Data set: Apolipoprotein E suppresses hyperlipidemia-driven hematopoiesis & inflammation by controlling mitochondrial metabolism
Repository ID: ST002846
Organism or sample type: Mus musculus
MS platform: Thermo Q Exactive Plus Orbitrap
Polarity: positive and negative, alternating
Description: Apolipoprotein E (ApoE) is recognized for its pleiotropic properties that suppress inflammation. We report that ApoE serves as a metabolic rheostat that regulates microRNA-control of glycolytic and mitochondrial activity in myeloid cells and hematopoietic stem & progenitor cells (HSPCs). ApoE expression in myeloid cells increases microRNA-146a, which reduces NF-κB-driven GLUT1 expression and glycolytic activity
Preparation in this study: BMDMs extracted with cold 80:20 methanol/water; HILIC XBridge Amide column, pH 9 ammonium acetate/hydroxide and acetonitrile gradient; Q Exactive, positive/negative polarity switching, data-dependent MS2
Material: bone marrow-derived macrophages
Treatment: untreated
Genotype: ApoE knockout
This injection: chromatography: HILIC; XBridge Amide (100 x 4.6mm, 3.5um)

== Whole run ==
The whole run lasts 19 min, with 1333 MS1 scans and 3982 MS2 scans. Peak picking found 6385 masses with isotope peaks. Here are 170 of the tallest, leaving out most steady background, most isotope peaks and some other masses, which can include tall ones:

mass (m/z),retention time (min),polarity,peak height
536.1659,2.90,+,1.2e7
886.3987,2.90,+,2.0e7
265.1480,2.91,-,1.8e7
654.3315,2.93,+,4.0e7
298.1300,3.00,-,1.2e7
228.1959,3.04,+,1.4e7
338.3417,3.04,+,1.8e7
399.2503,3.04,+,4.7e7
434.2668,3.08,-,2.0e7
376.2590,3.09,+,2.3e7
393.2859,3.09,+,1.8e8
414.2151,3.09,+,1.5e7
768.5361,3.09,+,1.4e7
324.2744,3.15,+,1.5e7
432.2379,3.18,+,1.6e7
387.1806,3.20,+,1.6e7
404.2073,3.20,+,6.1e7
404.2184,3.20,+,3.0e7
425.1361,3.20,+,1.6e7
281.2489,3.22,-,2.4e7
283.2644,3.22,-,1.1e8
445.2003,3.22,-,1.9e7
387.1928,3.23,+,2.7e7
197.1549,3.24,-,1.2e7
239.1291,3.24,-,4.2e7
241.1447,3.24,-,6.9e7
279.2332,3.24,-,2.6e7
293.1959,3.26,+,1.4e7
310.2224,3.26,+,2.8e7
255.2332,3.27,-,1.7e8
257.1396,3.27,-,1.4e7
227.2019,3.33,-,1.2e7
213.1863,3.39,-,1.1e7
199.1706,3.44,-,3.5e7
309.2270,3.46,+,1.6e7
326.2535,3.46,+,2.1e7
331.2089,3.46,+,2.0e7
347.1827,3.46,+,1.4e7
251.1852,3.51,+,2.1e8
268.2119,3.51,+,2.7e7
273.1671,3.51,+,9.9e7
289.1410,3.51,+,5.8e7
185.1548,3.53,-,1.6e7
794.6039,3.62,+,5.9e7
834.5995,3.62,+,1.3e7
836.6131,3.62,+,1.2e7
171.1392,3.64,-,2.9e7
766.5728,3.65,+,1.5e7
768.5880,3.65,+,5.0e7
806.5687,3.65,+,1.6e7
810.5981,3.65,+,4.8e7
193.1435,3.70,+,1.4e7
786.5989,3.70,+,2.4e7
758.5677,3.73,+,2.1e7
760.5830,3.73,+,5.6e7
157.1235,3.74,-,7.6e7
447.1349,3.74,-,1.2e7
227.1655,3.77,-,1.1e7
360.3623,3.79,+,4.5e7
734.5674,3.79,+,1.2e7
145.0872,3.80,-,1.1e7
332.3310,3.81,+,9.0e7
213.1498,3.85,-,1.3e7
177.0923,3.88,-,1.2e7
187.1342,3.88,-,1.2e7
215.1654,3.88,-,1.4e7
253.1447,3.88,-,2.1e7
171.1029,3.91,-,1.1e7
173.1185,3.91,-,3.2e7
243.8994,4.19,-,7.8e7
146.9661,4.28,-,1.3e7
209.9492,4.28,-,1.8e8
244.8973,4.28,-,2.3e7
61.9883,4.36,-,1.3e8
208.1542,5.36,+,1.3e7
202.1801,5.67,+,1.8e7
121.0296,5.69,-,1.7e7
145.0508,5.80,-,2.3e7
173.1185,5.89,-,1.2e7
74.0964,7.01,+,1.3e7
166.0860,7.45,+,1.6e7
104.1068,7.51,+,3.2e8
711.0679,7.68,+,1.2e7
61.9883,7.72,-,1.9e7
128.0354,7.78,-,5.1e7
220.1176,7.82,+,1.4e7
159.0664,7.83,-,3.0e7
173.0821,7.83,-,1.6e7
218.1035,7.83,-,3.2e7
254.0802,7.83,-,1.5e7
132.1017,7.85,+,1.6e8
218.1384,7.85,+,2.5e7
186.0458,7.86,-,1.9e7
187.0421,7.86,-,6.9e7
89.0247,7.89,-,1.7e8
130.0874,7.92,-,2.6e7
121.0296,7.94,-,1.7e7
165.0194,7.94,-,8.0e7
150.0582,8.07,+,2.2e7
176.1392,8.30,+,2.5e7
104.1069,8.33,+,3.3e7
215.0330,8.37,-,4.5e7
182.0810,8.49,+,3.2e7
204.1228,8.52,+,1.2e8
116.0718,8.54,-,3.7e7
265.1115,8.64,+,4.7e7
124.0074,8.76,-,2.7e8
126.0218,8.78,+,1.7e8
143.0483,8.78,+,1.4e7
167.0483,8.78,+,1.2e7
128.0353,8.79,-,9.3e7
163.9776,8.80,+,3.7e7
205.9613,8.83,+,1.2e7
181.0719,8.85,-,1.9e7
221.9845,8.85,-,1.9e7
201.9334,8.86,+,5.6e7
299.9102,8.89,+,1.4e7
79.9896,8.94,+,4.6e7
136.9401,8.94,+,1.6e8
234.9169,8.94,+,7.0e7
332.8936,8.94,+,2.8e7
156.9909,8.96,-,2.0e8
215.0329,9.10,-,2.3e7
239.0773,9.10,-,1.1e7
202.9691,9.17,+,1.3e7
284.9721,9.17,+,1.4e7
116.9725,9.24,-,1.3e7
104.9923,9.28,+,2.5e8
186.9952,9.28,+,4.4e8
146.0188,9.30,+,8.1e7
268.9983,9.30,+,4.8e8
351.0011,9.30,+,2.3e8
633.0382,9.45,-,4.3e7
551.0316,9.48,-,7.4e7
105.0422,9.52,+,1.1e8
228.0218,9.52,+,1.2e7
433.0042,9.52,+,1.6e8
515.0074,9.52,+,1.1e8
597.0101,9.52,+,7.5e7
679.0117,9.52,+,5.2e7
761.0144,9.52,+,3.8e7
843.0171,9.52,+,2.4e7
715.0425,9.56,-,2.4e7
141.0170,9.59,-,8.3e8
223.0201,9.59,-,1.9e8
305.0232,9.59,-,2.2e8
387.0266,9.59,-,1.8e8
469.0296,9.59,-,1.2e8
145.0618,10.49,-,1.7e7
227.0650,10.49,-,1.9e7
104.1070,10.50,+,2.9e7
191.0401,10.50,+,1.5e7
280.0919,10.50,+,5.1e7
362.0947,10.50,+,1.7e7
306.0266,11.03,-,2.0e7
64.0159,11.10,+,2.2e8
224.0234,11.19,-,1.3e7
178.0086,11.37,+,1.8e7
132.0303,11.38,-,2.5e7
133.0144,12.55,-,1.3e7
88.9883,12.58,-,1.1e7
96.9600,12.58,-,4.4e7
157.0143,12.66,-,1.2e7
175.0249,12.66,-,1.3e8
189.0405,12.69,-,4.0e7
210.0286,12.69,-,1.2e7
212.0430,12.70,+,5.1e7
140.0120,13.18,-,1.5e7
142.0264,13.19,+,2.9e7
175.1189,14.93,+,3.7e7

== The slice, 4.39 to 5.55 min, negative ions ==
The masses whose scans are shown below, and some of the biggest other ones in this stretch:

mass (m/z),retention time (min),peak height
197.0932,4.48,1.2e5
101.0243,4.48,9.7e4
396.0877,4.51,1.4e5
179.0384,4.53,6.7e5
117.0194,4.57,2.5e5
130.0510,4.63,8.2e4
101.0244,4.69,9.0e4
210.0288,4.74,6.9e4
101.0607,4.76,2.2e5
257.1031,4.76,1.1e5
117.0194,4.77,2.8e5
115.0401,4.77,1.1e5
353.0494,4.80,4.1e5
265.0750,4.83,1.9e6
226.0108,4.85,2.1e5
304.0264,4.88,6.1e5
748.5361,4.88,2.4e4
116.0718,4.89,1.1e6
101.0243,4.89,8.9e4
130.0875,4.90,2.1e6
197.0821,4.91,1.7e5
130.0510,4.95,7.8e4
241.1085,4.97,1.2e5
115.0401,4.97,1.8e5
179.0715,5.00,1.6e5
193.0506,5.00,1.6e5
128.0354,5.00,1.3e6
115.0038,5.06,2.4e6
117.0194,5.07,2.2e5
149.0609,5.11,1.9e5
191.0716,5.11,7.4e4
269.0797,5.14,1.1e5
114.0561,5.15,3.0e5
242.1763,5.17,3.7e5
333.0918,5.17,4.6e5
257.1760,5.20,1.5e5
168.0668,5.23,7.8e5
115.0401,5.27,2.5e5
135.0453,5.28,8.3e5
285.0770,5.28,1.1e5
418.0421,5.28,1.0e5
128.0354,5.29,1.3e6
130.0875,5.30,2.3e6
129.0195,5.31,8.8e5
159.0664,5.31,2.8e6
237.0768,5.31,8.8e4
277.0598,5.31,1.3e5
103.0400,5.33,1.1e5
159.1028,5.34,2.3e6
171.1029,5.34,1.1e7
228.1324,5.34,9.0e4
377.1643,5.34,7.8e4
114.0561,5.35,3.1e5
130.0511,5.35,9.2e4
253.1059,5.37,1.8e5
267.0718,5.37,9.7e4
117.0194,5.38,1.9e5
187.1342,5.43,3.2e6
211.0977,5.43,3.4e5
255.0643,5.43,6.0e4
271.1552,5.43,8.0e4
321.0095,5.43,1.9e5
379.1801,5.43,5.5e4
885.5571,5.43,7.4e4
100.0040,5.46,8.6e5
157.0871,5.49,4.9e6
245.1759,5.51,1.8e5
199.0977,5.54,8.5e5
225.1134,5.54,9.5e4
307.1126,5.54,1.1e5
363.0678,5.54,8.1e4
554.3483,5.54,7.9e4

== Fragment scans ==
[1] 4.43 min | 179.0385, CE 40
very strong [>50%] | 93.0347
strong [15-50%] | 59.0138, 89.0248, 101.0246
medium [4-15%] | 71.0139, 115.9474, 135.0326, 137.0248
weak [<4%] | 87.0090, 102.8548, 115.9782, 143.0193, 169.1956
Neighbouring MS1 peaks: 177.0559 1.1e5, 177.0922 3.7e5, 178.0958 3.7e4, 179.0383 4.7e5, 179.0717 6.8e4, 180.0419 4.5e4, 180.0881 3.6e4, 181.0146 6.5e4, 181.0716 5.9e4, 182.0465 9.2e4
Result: Best ion formula, uncertain: C6H11O4S-.
Peak formulas, by exact mass:
- m/z 59.0138 C2H3O2-
- m/z 71.0139 C3H3O2-
- m/z 89.0248 C3H5O3- loss of C3H6OS
- m/z 93.0347 C6H5O-
- m/z 101.0246 C4H5O3- loss of C2H6OS

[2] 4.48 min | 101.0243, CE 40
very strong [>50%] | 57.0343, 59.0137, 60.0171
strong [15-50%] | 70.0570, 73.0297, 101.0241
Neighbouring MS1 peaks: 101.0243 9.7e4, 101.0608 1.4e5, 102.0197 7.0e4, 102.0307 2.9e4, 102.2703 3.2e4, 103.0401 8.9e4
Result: The ion is C4H5O3-.
Peak formulas, by exact mass:
- m/z 57.0343 C3H5O- loss of CO2
- m/z 59.0137 C2H3O2- loss of C2H2O
- m/z 73.0297 C3H5O2- loss of CO
- m/z 101.0241 precursor

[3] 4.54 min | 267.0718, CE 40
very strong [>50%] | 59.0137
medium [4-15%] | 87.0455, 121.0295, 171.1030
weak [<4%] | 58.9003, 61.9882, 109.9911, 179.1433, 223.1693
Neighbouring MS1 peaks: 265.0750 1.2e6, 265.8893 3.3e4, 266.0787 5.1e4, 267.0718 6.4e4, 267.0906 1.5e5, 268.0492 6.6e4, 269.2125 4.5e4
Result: Tentative formulas, best first: C9H15O9-, score 0.67. If C9H15O9-: fragment formulas: 121.0295 C7H5O2-, 87.0455 C4H7O2-, 59.0137 C2H3O2-. The spectrum may be mixed.

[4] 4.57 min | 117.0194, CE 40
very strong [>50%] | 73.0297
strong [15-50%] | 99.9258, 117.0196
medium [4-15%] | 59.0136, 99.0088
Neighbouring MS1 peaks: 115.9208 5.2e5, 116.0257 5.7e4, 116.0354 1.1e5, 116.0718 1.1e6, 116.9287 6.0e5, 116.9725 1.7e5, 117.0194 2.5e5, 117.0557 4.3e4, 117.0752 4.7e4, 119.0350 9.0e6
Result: The ion is C4H5O4-.
Peak formulas, by exact mass:
- m/z 59.0136 C2H3O2- loss of C2H2O2
- m/z 73.0297 C3H5O2- loss of CO2
- m/z 99.0088 C4H3O3- loss of H2O
- m/z 117.0196 precursor

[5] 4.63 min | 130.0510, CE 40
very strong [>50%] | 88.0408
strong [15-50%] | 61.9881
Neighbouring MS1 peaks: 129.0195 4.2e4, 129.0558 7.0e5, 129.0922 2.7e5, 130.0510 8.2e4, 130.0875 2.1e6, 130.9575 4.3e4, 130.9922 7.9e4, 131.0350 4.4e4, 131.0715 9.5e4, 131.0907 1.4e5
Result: The ion is C5H8NO3-. Class: Carboxylic acids and derivatives.
Peak formulas, by exact mass:
- m/z 88.0408 C3H6NO2- loss of C2H2O

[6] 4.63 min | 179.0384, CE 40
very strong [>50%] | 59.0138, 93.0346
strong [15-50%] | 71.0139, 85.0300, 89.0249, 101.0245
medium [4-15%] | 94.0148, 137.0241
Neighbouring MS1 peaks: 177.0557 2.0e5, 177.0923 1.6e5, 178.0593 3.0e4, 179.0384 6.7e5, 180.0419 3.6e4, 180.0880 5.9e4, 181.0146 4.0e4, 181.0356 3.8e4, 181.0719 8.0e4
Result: Best ion formula, uncertain: C6H11O4S-.
Peak formulas, by exact mass:
- m/z 59.0138 C2H3O2-
- m/z 71.0139 C3H3O2-
- m/z 85.0300 C4H5O2- loss of C2H6O2S
- m/z 89.0249 C3H5O3- loss of C3H6OS
- m/z 93.0346 C6H5O-
- m/z 101.0245 C4H5O3- loss of C2H6OS

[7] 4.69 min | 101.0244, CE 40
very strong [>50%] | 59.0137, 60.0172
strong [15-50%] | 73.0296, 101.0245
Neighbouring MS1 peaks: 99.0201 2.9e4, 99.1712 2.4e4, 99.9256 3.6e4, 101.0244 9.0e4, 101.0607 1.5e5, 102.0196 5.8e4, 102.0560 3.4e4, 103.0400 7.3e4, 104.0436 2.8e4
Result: The ion is C4H5O3-.
Peak formulas, by exact mass:
- m/z 59.0137 C2H3O2- loss of C2H2O
- m/z 73.0296 C3H5O2- loss of CO
- m/z 101.0245 precursor

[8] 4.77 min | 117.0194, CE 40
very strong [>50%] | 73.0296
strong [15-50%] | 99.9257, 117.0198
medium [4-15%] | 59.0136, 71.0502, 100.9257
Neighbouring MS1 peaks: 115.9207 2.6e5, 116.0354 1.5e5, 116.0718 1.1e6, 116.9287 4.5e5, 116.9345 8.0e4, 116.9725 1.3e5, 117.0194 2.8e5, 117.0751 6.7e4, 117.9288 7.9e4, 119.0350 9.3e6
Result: The ion is C4H5O4-.
Peak formulas, by exact mass:
- m/z 59.0136 C2H3O2- loss of C2H2O2
- m/z 73.0296 C3H5O2- loss of CO2
- m/z 117.0198 precursor

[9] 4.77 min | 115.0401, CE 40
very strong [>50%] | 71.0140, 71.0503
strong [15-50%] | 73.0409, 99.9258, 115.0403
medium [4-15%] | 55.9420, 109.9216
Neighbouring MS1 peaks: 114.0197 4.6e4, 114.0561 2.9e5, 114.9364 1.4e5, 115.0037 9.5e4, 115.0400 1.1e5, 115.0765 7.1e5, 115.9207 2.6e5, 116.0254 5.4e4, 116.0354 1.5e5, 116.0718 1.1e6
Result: The ion is C5H7O3-.
Peak formulas, by exact mass:
- m/z 71.0140 C3H3O2- loss of C2H4O
- m/z 71.0503 C4H7O- loss of CO2
- m/z 115.0403 precursor

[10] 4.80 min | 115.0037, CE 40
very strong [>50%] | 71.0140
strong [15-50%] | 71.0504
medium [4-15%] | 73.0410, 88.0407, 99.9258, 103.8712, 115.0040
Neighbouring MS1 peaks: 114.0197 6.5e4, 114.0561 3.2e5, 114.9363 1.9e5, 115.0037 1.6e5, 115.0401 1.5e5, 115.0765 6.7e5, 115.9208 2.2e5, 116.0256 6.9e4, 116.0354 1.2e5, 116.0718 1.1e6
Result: C4H3O4-; most likely C4H4O4 as [M-H]-. No structure assigned.
Peak formulas, by exact mass:
- m/z 71.0140 C3H3O2- loss of CO2
- m/z 115.0040 precursor
Structure candidates for C4H4O4 [M-H]-, most likely first:
- 19% Fumaric acid, O=C(O)C=CC(=O)O
- 7% 3-hydroxy-4-oxobut-2-enoic acid, O=CC(O)=CC(=O)O
- 3% 2-oxooxetane-3-carboxylic acid, O=C(O)C1COC1=O
- 71% something else

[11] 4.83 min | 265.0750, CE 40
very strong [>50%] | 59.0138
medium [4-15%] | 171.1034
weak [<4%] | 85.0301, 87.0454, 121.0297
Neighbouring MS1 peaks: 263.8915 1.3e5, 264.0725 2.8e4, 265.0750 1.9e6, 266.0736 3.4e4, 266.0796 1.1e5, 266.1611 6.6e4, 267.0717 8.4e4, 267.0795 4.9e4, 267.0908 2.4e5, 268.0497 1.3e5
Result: Tentative formulas, best first: C10H17O6S-, score 0.88; C12H14N2O3P-, score 0.10. The first would be C10H18O6S as [M-H]-. If C10H17O6S-: fragments: 171.1034 C9H15O3-, 59.0138 C2H3O2-.

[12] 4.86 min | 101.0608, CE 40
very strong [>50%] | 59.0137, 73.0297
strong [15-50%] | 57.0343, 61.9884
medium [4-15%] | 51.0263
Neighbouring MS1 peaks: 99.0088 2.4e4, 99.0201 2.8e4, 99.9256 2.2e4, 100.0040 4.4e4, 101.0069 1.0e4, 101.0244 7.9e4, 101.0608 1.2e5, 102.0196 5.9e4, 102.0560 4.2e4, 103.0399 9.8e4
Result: The ion is C5H9O2-.
Peak formulas, by exact mass:
- m/z 57.0343 C3H5O- loss of C2H4O
- m/z 59.0137 C2H3O2- loss of C3H6
- m/z 73.0297 C3H5O2- loss of C2H4

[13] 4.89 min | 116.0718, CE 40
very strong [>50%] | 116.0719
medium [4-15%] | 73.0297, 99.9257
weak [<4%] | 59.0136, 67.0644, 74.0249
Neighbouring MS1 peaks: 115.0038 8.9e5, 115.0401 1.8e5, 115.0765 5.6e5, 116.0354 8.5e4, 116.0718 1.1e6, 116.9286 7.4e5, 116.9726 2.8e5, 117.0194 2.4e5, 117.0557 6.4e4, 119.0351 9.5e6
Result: The ion is C5H10NO2-.
Peak formulas, by exact mass:
- m/z 59.0136 C2H3O2- loss of C3H7N
- m/z 73.0297 C3H5O2- loss of C2H5N
- m/z 74.0249 C2H4NO2- loss of C3H6
- m/z 116.0719 precursor

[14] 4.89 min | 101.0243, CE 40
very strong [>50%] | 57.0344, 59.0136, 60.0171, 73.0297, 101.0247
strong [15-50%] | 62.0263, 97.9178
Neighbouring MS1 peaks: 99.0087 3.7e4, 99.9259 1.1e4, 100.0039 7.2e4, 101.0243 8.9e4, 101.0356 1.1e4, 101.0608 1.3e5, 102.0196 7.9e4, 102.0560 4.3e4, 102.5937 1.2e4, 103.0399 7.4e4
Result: The ion is C4H5O3-.
Peak formulas, by exact mass:
- m/z 57.0344 C3H5O- loss of CO2
- m/z 59.0136 C2H3O2- loss of C2H2O
- m/z 73.0297 C3H5O2- loss of CO
- m/z 101.0247 precursor

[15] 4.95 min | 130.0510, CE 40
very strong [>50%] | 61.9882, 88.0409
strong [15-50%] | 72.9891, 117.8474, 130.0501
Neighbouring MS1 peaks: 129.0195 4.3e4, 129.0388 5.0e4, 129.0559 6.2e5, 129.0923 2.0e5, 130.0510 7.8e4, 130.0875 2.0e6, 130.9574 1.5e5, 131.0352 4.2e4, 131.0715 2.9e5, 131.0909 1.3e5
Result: The ion is C5H8NO3-.
Peak formulas, by exact mass:
- m/z 88.0409 C3H6NO2- loss of C2H2O
- m/z 130.0501 precursor

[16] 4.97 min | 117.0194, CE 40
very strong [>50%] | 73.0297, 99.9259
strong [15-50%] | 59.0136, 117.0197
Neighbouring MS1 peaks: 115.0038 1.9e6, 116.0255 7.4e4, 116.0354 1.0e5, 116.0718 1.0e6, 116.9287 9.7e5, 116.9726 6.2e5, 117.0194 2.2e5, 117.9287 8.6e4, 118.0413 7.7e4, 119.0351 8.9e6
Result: The ion is C4H5O4-.
Peak formulas, by exact mass:
- m/z 59.0136 C2H3O2- loss of C2H2O2
- m/z 73.0297 C3H5O2- loss of CO2
- m/z 117.0197 precursor

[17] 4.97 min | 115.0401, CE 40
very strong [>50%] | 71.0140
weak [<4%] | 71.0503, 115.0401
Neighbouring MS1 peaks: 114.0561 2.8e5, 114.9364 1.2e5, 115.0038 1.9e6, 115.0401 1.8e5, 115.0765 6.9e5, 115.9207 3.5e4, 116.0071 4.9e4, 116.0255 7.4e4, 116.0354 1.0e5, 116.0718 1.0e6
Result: The ion is C5H7O3-.
Peak formulas, by exact mass:
- m/z 71.0140 C3H3O2- loss of C2H4O
- m/z 115.0401 precursor

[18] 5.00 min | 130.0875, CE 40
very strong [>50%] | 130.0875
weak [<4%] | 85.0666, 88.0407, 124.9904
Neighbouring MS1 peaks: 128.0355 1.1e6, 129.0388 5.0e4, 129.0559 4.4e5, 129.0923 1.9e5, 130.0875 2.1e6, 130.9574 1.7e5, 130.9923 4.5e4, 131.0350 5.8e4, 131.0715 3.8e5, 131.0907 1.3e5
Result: The ion is C6H12NO2-.
Peak formulas, by exact mass:
- m/z 85.0666 C5H9O- loss of CH3NO
- m/z 88.0407 C3H6NO2- loss of C3H6
- m/z 130.0875 precursor

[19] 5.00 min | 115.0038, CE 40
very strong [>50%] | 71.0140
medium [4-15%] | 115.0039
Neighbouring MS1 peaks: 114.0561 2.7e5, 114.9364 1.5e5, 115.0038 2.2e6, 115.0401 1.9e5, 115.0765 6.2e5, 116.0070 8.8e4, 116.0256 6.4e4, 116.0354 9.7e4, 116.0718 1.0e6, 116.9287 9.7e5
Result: C4H3O4-; most likely C4H4O4 as [M-H]-. No structure assigned.
Peak formulas, by exact mass:
- m/z 71.0140 C3H3O2- loss of CO2
- m/z 115.0039 precursor
Structure candidates for C4H4O4 [M-H]-, most likely first:
- 48% Fumaric acid, O=C(O)C=CC(=O)O
- 6% 3-hydroxy-4-oxobut-2-enoic acid, O=CC(O)=CC(=O)O
- 6% 2-methyl-3-oxooxirane-2-carboxylic acid, CC1(C(=O)O)OC1=O
- 40% something else

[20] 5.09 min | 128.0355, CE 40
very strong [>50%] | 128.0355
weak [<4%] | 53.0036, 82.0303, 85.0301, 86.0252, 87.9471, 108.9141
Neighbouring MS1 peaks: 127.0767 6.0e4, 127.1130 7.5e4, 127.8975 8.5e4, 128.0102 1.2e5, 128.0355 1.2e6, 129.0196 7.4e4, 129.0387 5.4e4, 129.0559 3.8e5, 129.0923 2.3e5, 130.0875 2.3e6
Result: The ion is C5H6NO3-.
Peak formulas, by exact mass:
- m/z 53.0036 C3HO- loss of C2H5NO2
- m/z 82.0303 C4H4NO- loss of CH2O2
- m/z 85.0301 C4H5O2- loss of HNCO
- m/z 86.0252 C3H4NO2- loss of C2H2O
- m/z 128.0355 precursor

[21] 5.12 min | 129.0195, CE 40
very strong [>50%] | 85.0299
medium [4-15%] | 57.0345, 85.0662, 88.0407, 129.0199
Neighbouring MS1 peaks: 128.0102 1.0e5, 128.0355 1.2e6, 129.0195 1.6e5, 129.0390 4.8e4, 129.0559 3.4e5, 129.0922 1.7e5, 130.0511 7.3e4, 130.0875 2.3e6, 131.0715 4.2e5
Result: C5H5O4-; most likely C5H6O4 as [M-H]-. No structure assigned.
Peak formulas, by exact mass:
- m/z 57.0345 C3H5O- loss of C2O3
- m/z 85.0299 C4H5O2- loss of CO2
- m/z 129.0199 precursor
Structure candidates for C5H6O4 [M-H]-, most likely first:
- 7% CC(O)=CC(=O)C(=O)O
- 6% Citraconic acid, CC(=CC(=O)O)C(=O)O
- 3% 2-(4-oxooxetan-2-yl)acetic acid, O=C(O)CC1CC(=O)O1
- 84% something else

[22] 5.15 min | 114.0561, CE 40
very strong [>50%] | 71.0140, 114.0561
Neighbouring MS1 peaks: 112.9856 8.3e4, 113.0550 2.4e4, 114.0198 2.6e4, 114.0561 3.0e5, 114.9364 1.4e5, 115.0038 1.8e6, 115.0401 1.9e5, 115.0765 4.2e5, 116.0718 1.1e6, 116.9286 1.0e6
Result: C5H8NO2-; most likely C5H9NO2 as [M-H]-. No structure assigned.
Peak formulas, by exact mass:
- m/z 71.0140 C3H3O2- loss of C2H5N
- m/z 114.0561 precursor

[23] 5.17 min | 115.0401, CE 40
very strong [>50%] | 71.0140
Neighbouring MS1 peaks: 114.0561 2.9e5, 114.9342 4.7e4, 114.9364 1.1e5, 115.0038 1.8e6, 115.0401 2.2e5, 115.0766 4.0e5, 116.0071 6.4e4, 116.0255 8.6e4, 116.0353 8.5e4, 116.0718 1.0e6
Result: The ion is C5H7O3-.
Peak formulas, by exact mass:
- m/z 71.0140 C3H3O2- loss of C2H4O

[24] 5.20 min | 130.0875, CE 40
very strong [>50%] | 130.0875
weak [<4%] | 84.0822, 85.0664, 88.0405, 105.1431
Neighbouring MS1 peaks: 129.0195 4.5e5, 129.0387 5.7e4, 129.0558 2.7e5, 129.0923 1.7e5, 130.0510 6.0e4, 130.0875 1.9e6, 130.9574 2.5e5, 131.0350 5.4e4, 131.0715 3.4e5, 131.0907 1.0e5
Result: The ion is C6H12NO2-.
Peak formulas, by exact mass:
- m/z 84.0822 C5H10N- loss of CH2O2
- m/z 85.0664 C5H9O- loss of CH3NO
- m/z 88.0405 C3H6NO2- loss of C3H6
- m/z 130.0875 precursor

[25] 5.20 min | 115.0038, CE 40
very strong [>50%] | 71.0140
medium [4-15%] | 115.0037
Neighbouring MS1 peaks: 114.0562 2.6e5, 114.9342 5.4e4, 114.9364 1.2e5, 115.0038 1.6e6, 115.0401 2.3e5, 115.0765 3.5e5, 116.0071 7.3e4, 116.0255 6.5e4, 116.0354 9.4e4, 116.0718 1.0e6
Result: C4H3O4-; most likely C4H4O4 as [M-H]-. No structure assigned.
Peak formulas, by exact mass:
- m/z 71.0140 C3H3O2- loss of CO2
- m/z 115.0037 precursor
Structure candidates for C4H4O4 [M-H]-, most likely first:
- 22% Fumaric acid, O=C(O)C=CC(=O)O
- 5% 3-hydroxy-4-oxobut-2-enoic acid, O=CC(O)=CC(=O)O
- 73% something else

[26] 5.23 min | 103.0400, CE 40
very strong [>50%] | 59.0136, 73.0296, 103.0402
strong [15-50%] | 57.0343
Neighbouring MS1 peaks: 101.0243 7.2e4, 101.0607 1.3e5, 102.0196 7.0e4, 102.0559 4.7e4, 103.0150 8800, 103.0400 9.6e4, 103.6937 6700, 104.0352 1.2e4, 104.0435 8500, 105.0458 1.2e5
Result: The ion is C4H7O3-. Class: Organooxygen compounds.
Peak formulas, by exact mass:
- m/z 57.0343 C3H5O- loss of CH2O2
- m/z 59.0136 C2H3O2- loss of C2H4O
- m/z 73.0296 C3H5O2- loss of CH2O
- m/z 103.0402 precursor

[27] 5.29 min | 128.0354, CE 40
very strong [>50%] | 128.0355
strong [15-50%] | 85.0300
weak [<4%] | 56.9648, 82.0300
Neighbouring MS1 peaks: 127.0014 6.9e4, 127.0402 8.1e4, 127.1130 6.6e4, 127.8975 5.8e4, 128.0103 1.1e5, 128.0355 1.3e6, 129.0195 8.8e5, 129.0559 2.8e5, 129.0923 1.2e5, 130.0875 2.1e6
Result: The ion is C5H6NO3-.
Peak formulas, by exact mass:
- m/z 82.0300 C4H4NO- loss of CH2O2
- m/z 85.0300 C4H5O2- loss of HNCO
- m/z 128.0355 precursor

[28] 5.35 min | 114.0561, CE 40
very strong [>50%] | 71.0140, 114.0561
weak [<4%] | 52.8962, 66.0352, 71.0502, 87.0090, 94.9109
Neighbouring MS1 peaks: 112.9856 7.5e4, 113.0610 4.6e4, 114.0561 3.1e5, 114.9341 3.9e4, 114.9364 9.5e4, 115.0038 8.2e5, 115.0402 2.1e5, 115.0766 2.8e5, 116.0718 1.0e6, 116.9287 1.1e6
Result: C5H8NO2-; most likely C5H9NO2 as [M-H]-. No structure assigned.
Peak formulas, by exact mass:
- m/z 71.0140 C3H3O2- loss of C2H5N
- m/z 114.0561 precursor
Structure candidates for C5H9NO2 [M-H]-, most likely first:
- 12% 3-aminocyclobutane-1-carboxylic acid, NC1CC(C(=O)O)C1
- 5% 4-methylazetidine-2-carboxylic acid, CC1CC(C(=O)O)N1
- 4% 1-methylazetidine-2-carboxylic acid, CN1CCC1C(=O)O
- 4% 2-aminocyclobutane-1-carboxylic acid, NC1CCC1C(=O)O
- 75% something else

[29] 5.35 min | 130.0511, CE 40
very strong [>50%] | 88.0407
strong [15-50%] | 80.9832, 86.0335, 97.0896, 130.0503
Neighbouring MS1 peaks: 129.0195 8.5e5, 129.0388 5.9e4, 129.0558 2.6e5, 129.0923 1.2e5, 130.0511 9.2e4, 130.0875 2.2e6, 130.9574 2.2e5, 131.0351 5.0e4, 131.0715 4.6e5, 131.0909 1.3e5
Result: The ion is C5H8NO3-.
Peak formulas, by exact mass:
- m/z 88.0407 C3H6NO2- loss of C2H2O
- m/z 130.0503 precursor

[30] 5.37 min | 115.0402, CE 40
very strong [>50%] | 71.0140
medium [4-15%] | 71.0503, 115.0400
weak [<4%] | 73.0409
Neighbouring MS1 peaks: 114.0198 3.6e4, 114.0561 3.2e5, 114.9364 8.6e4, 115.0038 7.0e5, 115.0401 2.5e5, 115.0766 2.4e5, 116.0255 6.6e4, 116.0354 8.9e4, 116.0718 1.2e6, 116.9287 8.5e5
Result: The ion is C5H7O3-.
Peak formulas, by exact mass:
- m/z 71.0140 C3H3O2- loss of C2H4O
- m/z 71.0503 C4H7O- loss of CO2
- m/z 115.0400 precursor

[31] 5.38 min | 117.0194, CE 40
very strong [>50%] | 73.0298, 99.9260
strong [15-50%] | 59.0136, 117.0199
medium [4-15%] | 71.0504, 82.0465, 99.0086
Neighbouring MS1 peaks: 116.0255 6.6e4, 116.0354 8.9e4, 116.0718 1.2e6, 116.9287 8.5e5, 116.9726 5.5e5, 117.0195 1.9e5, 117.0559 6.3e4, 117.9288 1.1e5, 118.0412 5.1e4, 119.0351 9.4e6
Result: The ion is C4H5O4-.
Peak formulas, by exact mass:
- m/z 59.0136 C2H3O2- loss of C2H2O2
- m/z 73.0298 C3H5O2- loss of CO2
- m/z 99.0086 C4H3O3- loss of H2O
- m/z 117.0199 precursor

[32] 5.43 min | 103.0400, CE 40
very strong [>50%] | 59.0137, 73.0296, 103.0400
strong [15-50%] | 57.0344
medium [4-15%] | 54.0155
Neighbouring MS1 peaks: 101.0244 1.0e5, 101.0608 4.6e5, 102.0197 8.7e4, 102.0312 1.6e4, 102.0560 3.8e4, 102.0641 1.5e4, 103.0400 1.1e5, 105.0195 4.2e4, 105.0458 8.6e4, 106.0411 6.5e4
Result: The ion is C4H7O3-. Class: Organooxygen compounds.
Peak formulas, by exact mass:
- m/z 57.0344 C3H5O- loss of CH2O2
- m/z 59.0137 C2H3O2- loss of C2H4O
- m/z 73.0296 C3H5O2- loss of CH2O
- m/z 103.0400 precursor

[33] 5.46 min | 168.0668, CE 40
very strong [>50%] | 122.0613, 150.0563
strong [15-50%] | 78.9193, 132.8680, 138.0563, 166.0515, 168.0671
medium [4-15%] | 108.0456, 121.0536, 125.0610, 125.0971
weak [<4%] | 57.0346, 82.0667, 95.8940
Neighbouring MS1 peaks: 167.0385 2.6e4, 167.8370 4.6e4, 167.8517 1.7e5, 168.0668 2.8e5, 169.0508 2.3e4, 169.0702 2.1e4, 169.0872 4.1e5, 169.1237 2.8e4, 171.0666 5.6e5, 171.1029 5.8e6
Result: pyridoxine, C8H11NO3, [M-H]-, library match (level 2). SMILES Cc1ncc(CO)c(CO)c1O. Compound class: Organoheterocyclic compounds / Pyridines and derivatives.
Peak formulas, by exact mass:
- m/z 108.0456 C6H6NO- loss of C2H4O2
- m/z 122.0613 C7H8NO- loss of CH2O2
- m/z 138.0563 C7H8NO2- loss of CH2O
- m/z 150.0563 C8H8NO2- loss of H2O
- m/z 168.0671 precursor

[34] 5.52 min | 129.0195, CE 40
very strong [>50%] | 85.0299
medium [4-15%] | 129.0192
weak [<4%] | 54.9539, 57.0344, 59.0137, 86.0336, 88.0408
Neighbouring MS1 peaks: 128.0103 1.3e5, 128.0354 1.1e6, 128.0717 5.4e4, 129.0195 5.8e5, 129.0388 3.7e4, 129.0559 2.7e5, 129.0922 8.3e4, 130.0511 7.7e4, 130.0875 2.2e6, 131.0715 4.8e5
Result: C5H5O4-; most likely C5H6O4 as [M-H]-. No structure assigned.
Peak formulas, by exact mass:
- m/z 85.0299 C4H5O2- loss of CO2
- m/z 129.0192 precursor
Structure candidates for C5H6O4 [M-H]-, most likely first:
- 39% Itaconic acid, C=C(CC(=O)O)C(=O)O
- 7% O=C1CCC(C(=O)O)O1
- 7% 3-hydroxy-4-oxopent-2-enoic acid, CC(=O)C(O)=CC(=O)O
- 47% something else

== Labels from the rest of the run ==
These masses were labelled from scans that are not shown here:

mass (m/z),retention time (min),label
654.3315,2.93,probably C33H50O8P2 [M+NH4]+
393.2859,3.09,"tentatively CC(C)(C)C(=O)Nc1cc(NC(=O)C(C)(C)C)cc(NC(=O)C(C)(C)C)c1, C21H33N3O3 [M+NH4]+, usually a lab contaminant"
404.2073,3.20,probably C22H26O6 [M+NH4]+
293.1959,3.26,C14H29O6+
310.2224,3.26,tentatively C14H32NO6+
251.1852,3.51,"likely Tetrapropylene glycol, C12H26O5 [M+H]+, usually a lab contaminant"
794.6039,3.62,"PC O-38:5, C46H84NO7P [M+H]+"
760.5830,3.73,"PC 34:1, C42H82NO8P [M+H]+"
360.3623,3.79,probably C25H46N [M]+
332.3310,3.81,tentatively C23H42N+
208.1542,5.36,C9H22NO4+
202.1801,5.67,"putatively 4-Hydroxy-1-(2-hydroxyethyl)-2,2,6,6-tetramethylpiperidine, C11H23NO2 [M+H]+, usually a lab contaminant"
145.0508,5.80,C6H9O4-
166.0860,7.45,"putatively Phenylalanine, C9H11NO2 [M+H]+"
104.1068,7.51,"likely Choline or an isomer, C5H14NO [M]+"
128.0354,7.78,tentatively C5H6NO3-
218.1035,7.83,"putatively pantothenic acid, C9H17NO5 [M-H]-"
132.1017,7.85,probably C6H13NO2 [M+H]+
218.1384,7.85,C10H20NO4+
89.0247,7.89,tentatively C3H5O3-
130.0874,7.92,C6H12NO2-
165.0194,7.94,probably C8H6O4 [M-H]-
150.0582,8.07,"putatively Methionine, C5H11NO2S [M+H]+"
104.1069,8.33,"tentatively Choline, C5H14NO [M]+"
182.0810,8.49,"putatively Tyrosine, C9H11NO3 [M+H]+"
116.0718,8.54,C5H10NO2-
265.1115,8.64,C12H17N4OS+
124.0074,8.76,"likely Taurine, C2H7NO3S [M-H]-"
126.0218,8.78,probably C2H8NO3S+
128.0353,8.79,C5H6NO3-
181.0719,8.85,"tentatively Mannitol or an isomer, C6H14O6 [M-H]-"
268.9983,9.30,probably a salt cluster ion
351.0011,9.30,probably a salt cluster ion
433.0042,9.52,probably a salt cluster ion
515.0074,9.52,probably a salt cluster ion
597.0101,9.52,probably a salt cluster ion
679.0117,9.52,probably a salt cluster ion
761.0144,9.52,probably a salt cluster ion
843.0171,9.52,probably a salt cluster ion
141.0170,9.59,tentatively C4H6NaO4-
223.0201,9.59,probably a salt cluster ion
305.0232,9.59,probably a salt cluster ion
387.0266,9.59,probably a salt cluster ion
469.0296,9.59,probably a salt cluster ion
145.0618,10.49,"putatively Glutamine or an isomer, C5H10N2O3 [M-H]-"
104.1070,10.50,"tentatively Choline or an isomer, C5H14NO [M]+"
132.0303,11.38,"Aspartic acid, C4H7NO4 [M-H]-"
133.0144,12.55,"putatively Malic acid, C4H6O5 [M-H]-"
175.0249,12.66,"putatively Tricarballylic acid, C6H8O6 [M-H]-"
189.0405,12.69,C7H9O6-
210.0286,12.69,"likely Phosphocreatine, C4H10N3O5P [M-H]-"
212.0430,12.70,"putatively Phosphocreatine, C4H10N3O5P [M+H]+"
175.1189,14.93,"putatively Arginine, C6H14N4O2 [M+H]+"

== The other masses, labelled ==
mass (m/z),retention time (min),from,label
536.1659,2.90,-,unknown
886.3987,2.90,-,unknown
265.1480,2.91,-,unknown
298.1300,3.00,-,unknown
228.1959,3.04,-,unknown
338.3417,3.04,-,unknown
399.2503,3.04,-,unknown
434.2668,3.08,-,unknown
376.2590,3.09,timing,"probably [M+H]+ of the molecule that gives 393.2859 (C21H33N3O3), usually a lab contaminant"
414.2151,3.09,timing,"probably [M+K]+ of the molecule that gives 393.2859 (C21H33N3O3), usually a lab contaminant"
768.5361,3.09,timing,"probably [2M+NH4]+ of the molecule that gives 393.2859 (C21H33N3O3), usually a lab contaminant"
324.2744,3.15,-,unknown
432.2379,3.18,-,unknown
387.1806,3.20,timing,probably [M+H]+ of the molecule that gives 404.2073 (C22H26O6)
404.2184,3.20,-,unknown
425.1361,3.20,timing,probably [M+K]+ of the molecule that gives 404.2073 (C22H26O6)
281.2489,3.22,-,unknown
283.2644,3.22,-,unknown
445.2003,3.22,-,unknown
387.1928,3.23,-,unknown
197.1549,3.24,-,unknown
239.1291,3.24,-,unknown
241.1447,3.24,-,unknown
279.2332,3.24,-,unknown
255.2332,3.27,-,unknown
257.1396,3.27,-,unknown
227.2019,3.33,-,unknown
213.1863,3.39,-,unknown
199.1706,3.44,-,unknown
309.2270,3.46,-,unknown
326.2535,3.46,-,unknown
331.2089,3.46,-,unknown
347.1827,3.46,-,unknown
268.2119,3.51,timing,"probably [M+NH4]+ of the molecule that gives 251.1852 (likely Tetrapropylene glycol), usually a lab contaminant"
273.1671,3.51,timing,"probably [M+Na]+ of the molecule that gives 251.1852 (likely Tetrapropylene glycol), usually a lab contaminant"
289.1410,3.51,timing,"probably [M+K]+ of the molecule that gives 251.1852 (likely Tetrapropylene glycol), usually a lab contaminant"
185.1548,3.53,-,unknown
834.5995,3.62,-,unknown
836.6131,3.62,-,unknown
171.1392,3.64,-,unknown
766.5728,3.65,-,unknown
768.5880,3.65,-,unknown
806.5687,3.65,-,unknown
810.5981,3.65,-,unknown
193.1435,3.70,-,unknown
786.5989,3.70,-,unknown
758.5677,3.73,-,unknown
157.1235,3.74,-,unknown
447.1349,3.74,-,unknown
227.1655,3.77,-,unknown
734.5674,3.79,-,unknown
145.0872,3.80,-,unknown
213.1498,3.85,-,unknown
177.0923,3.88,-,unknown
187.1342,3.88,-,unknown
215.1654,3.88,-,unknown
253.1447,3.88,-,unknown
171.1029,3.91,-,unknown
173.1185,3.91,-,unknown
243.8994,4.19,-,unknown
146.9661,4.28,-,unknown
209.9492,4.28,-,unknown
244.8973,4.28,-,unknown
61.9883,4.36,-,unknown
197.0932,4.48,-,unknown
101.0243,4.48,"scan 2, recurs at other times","C4H5O3- (perhaps background, or a peak's tail)"
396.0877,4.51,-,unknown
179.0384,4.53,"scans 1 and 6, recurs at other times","tentatively C6H11O4S- (perhaps background, or a peak's tail)"
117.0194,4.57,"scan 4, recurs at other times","C4H5O4- (perhaps background, or a peak's tail)"
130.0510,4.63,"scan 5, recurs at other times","C5H8NO3- (perhaps background, or a peak's tail)"
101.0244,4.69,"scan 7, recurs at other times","C4H5O3- (perhaps background, or a peak's tail)"
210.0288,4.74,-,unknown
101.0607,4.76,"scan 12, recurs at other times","C5H9O2- (perhaps background, or a peak's tail)"
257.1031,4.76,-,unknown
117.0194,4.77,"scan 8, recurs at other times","C4H5O4- (perhaps background, or a peak's tail)"
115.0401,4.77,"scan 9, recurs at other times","C5H7O3- (perhaps background, or a peak's tail)"
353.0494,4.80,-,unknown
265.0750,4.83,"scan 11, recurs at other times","unknown (perhaps background, or a peak's tail)"
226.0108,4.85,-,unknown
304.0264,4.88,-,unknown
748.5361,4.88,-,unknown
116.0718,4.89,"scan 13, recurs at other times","C5H10NO2- (perhaps background, or a peak's tail)"
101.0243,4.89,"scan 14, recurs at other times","C4H5O3- (perhaps background, or a peak's tail)"
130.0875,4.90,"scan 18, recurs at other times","C6H12NO2- (perhaps background, or a peak's tail)"
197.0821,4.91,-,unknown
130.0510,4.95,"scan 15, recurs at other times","C5H8NO3- (perhaps background, or a peak's tail)"
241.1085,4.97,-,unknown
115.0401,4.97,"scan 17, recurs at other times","C5H7O3- (perhaps background, or a peak's tail)"
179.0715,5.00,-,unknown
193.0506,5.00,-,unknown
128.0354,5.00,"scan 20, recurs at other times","C5H6NO3- (perhaps background, or a peak's tail)"
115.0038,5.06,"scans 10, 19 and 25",probably C4H4O4 [M-H]-
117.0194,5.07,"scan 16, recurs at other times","C4H5O4- (perhaps background, or a peak's tail)"
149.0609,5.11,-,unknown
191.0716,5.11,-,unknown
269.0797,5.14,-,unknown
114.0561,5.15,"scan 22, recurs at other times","probably C5H9NO2 [M-H]- (perhaps background, or a peak's tail)"
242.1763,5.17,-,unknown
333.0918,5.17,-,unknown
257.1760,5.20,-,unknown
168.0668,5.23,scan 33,"putatively pyridoxine, C8H11NO3 [M-H]-"
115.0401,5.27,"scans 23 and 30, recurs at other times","C5H7O3- (perhaps background, or a peak's tail)"
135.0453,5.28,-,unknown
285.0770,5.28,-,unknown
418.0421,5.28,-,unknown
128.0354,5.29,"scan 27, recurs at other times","C5H6NO3- (perhaps background, or a peak's tail)"
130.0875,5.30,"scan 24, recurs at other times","C6H12NO2- (perhaps background, or a peak's tail)"
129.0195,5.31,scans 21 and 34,probably C5H6O4 [M-H]-
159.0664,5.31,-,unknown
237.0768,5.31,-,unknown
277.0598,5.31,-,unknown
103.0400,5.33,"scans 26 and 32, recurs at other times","C4H7O3- (perhaps background, or a peak's tail)"
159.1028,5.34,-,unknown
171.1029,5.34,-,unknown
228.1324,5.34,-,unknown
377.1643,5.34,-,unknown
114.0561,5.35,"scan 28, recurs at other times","probably C5H9NO2 [M-H]- (perhaps background, or a peak's tail)"
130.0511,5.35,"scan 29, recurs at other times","C5H8NO3- (perhaps background, or a peak's tail)"
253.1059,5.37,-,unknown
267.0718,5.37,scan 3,unknown
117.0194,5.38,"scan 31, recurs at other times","C4H5O4- (perhaps background, or a peak's tail)"
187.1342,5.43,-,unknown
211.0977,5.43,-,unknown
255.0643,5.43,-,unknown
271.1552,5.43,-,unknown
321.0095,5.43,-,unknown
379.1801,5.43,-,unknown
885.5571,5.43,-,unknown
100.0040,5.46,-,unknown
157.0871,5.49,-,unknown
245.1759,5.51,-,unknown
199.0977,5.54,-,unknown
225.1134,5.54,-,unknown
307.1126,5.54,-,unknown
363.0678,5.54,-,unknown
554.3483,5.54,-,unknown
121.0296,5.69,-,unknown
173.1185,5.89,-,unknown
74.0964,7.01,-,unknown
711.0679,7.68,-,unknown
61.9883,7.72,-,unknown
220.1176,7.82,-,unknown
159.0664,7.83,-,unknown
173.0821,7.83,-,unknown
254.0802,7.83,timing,probably [M+Cl]- of the molecule that gives 218.1035 (putatively pantothenic acid)
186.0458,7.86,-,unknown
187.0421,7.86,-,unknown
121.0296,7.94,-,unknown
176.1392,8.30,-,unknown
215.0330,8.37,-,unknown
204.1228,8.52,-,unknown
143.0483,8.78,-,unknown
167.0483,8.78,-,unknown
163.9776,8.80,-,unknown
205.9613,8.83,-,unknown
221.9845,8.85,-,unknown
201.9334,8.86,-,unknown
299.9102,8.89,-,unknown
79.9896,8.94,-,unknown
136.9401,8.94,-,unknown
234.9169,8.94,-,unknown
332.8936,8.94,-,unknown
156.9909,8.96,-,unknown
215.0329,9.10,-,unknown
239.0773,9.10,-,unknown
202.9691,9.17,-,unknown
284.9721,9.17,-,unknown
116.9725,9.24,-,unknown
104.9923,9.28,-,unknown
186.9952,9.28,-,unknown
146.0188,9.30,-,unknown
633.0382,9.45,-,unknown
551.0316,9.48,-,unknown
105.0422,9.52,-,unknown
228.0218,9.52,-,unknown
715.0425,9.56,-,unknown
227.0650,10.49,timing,probably [M-H+CH3COONa]- of the molecule that gives 145.0618 (putatively Glutamine or an isomer)
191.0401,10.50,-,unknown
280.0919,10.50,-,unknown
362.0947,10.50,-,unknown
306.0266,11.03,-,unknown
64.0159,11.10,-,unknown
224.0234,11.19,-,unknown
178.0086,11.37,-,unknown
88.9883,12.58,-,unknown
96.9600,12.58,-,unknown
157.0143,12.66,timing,probably [M-H-H2O]- of the molecule that gives 175.0249 (putatively Tricarballylic acid)
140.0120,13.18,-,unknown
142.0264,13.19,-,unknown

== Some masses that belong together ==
- At 3.09 min, 4 masses probably come from one molecule, tentatively CC(C)(C)C(=O)Nc1cc(NC(=O)C(C)(C)C)cc(NC(=O)C(C)(C)C)c1 (C21H33N3O3), usually a lab contaminant: 393.2859 [M+NH4]+, 376.2590 [M+H]+, 414.2151 [M+K]+ and 768.5361 [2M+NH4]+.
- At 3.20 min, 3 masses probably come from one molecule, C22H26O6: 404.2073 [M+NH4]+, 387.1806 [M+H]+ and 425.1361 [M+K]+.
- At 3.51 min, 4 masses probably come from one molecule, likely Tetrapropylene glycol (C12H26O5), usually a lab contaminant: 251.1852 [M+H]+, 273.1671 [M+Na]+, 268.2119 [M+NH4]+ and 289.1410 [M+K]+.
- At 7.83 min, 2 masses probably come from one molecule, putatively pantothenic acid (C9H17NO5): 218.1035 [M-H]- and 254.0802 [M+Cl]-.
- At 10.49 min, 2 masses probably come from one molecule, putatively Glutamine or an isomer (C5H10N2O3): 145.0618 [M-H]- and 227.0650 [M-H+CH3COONa]-.
- At 12.66 min, 2 masses probably come from one molecule, putatively Tricarballylic acid (C6H8O6): 175.0249 [M-H]- and 157.0143 [M-H-H2O]-.